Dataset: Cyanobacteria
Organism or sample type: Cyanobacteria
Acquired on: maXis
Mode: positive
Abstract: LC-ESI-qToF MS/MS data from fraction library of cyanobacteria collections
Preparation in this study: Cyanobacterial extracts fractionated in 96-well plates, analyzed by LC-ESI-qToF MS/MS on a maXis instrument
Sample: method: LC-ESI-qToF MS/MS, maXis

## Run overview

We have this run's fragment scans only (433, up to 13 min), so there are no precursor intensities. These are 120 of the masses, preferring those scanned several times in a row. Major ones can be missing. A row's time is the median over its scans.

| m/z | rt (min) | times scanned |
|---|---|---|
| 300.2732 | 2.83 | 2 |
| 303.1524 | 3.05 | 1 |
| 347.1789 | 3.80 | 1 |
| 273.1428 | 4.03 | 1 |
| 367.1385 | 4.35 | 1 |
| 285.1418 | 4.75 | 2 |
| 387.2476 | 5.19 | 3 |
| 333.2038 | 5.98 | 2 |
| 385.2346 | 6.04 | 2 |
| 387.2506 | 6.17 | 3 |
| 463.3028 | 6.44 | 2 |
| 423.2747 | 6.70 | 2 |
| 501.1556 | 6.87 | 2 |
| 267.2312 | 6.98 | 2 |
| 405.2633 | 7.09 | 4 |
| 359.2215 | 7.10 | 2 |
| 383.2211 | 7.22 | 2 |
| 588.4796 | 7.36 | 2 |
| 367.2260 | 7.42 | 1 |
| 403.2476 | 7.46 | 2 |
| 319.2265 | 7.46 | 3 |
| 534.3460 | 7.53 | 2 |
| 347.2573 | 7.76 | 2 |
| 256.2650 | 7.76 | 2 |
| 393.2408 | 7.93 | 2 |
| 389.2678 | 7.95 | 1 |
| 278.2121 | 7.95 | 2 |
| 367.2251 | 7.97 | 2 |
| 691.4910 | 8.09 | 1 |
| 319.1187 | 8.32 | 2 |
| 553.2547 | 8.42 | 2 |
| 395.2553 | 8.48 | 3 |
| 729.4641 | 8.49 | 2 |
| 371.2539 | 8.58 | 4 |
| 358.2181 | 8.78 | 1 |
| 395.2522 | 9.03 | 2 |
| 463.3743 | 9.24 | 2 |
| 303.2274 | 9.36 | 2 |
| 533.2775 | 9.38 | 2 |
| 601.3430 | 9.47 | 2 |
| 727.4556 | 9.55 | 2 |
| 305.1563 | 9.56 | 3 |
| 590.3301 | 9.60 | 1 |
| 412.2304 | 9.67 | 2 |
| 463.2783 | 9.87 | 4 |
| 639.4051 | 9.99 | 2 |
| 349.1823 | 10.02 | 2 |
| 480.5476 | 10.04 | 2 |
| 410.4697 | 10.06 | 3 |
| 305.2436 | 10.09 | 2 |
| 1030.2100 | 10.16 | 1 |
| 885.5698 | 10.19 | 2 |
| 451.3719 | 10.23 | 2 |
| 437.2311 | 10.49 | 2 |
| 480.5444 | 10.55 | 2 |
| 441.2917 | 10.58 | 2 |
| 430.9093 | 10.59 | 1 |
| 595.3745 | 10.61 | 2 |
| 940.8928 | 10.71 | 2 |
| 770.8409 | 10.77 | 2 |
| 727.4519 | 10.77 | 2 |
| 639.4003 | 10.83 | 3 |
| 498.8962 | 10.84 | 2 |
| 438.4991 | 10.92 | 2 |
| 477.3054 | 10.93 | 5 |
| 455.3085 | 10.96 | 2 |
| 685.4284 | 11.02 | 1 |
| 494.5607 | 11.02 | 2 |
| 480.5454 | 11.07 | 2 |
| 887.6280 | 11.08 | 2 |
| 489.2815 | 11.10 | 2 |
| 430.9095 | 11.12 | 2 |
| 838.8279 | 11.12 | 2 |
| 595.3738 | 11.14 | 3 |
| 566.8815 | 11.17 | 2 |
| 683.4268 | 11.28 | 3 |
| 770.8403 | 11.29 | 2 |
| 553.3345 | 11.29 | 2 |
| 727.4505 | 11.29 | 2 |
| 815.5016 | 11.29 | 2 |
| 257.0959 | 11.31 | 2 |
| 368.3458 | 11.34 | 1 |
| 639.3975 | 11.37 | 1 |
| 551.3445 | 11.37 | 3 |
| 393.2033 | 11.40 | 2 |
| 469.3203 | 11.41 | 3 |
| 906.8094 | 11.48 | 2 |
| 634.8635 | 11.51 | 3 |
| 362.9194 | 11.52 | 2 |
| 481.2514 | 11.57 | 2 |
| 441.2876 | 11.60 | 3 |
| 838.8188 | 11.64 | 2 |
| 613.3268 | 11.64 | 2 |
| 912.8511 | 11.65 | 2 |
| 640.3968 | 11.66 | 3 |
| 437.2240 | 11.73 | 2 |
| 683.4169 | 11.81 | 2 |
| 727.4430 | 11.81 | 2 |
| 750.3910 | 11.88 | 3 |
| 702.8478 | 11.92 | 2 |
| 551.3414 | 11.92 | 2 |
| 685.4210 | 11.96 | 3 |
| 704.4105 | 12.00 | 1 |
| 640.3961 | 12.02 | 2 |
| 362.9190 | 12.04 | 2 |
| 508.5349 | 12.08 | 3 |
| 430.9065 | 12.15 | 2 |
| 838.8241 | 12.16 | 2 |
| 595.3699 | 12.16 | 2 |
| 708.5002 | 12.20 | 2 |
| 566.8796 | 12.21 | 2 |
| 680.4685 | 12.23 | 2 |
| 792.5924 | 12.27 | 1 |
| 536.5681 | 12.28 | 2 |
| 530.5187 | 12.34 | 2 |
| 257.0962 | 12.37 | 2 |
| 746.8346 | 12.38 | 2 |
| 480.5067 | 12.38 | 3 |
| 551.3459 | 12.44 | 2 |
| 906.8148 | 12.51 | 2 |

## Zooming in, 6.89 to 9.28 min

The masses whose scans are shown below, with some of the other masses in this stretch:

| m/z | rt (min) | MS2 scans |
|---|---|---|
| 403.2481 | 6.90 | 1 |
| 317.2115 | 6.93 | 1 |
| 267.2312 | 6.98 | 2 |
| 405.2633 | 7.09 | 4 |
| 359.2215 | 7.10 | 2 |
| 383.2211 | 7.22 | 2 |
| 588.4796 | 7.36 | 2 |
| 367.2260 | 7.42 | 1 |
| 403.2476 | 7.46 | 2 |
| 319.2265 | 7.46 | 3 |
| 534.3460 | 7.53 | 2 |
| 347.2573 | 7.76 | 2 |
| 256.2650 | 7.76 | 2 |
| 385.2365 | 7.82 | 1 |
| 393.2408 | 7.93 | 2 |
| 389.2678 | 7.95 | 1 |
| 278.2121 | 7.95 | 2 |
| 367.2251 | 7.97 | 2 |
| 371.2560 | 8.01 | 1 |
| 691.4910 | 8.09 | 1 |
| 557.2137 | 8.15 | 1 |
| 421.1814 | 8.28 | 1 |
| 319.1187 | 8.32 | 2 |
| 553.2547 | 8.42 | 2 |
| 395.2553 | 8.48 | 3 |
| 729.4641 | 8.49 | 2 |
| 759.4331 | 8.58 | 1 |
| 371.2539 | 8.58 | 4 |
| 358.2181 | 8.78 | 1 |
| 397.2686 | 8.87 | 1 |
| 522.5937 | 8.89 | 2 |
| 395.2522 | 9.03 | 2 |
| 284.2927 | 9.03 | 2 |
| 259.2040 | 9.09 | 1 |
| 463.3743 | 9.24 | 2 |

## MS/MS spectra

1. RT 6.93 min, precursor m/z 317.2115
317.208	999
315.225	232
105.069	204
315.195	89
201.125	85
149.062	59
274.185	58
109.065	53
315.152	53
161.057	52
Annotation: Best ion formula, uncertain: C20H29O3+.

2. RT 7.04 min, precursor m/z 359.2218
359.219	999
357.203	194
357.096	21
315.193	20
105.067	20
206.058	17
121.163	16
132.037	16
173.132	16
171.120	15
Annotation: Best ion formula, uncertain: C20H32NaO4+. This ion alone may not settle the call.

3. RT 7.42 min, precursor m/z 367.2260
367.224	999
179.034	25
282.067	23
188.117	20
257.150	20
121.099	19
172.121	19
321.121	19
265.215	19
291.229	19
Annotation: Best ion formula, uncertain: C22H32NaO3+. This ion alone may not settle the call.

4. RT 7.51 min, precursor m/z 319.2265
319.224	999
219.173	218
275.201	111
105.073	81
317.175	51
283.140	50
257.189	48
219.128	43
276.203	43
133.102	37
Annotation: Composition C20H31O3+; not identified further.

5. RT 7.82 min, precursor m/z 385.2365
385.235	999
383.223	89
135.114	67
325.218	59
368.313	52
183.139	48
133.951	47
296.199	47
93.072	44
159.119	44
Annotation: Best ion formula, uncertain: C22H34NaO4+. This scan alone may not settle the call.

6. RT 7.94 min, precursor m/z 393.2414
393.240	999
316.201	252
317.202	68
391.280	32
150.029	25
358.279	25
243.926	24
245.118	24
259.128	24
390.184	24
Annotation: Best ion formula, uncertain: C24H34NaO3+. This ion alone may not settle the call. Confidence 0.62.
Peak assignments: m/z 393.240 precursor; m/z 259.128 C14H20NaO3+; m/z 245.118 C15H17O3+

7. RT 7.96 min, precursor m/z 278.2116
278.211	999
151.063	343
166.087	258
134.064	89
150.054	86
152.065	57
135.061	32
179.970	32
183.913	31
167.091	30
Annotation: Tentatively 2-Ethylhexyl 4-(dimethylamino)benzoate, CCCCC(CC)COC(=O)c1ccc(N(C)C)cc1 or a related isomer (C17H27NO2, [M+H]+). Confidence 0.56. Likely class: Benzene and substituted derivatives. This scan alone may not settle the call.
Ranked candidates for C17H27NO2 [M+H]+: 2-Ethylhexyl 4-(dimethylamino)benzoate, CCCCC(CC)COC(=O)c1ccc(N(C)C)cc1 27%; Terbucarb, CNC(=O)Oc1c(C(C)(C)C)cc(C)cc1C(C)(C)C 3%; octyl 4-(dimethylamino)benzoate, CCCCCCCCOC(=O)c1ccc(N(C)C)cc1 3%; other 67%
Peak assignments: m/z 278.211 precursor; m/z 166.087 C9H12NO2+; m/z 150.054 C8H8NO2+

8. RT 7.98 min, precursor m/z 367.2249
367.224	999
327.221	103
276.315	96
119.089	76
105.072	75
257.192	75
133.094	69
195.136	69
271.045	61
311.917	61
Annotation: Best ion formula, uncertain: C22H32NaO3+. This ion alone may not settle the call.

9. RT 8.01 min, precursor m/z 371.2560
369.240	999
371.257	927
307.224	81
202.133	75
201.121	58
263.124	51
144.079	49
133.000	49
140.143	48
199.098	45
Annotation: Best ion formula, uncertain: C24H35O3+. This scan alone may not settle the call.

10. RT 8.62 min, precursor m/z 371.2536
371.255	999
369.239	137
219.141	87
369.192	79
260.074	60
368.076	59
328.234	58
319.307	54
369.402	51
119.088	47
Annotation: Best ion formula, uncertain: C22H36NaO3+. This ion alone may not settle the call.

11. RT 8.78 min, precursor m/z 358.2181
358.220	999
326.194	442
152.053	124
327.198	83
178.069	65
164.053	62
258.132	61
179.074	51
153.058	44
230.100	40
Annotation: Likely formula C22H31NOS ([M+H]+, ion C22H32NOS+). Confidence 0.78.
Ranked candidates for C22H31NOS [M+H]+: C=CCC(CCC=CC=CCCC=Cc1csc(C2CC2C)n1)OC (in silico) 11%; C=CCC(O)CCC(C)=CC=CCCC=Cc1csc(C2CC2C)n1 10%; other 79%
Peak assignments: m/z 358.220 precursor; m/z 326.194 C21H28NS+; m/z 258.132 C16H20NS+; m/z 230.100 C14H16NS+; m/z 178.069 C10H12NS+; m/z 164.053 C9H10NS+; m/z 152.053 C8H10NS+

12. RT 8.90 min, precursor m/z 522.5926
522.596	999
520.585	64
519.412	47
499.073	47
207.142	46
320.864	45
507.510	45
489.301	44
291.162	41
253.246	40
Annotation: Best ion formula, uncertain: C36H76N+. This scan alone may not settle the call.

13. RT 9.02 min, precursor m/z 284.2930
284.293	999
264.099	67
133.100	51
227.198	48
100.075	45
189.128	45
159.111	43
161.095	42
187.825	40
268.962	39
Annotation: Best ion formula, uncertain: C18H38NO+. This scan alone may not settle the call.

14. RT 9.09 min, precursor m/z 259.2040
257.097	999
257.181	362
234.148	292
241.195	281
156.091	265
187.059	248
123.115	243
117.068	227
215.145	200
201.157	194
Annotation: Best ion formula, uncertain: C18H27O+. This scan alone may not settle the call. Some main peaks are unassigned, so the spectrum may be mixed.

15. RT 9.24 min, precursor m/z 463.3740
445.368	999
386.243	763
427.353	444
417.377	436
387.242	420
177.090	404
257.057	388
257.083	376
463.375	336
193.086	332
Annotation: Best ion formula, uncertain: C29H51O4+. This scan alone may not settle the call. Some main peaks are unassigned, so the spectrum may be mixed.

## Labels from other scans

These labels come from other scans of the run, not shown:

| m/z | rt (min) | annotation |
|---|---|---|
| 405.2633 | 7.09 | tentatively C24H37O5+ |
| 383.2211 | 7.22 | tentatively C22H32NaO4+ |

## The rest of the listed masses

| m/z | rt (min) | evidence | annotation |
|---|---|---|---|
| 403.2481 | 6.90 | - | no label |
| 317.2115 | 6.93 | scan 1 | tentatively C20H29O3+ |
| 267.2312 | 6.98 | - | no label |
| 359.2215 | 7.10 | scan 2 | tentatively C20H32NaO4+ |
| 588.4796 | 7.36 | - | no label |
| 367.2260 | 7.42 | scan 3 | tentatively C22H32NaO3+ |
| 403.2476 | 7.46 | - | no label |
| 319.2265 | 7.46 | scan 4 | probably C20H31O3+ |
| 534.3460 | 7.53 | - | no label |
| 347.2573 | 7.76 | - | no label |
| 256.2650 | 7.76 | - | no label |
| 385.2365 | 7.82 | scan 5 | tentatively C22H34NaO4+ |
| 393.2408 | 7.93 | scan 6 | tentatively C24H34NaO3+ |
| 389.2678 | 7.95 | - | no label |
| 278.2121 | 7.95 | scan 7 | tentatively 2-Ethylhexyl 4-(dimethylamino)benzoate or an isomer, C17H27NO2 [M+H]+ |
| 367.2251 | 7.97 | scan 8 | tentatively C22H32NaO3+ |
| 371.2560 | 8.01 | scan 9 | tentatively C24H35O3+ |
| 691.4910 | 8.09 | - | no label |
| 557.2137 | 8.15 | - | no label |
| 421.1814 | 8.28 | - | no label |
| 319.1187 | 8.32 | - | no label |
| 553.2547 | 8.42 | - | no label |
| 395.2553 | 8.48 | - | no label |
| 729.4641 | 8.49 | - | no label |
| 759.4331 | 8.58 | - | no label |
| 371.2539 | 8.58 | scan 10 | tentatively C22H36NaO3+ |
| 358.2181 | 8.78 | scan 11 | probably C22H31NOS [M+H]+ |
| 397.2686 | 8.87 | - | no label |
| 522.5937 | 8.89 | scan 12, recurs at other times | tentatively C36H76N+ (perhaps background, or a peak's tail) |
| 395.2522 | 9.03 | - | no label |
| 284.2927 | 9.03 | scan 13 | tentatively C18H38NO+ |
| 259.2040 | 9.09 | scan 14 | tentatively C18H27O+ (the spectrum may be mixed) |
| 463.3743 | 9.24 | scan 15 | tentatively C29H51O4+ (the spectrum may be mixed) |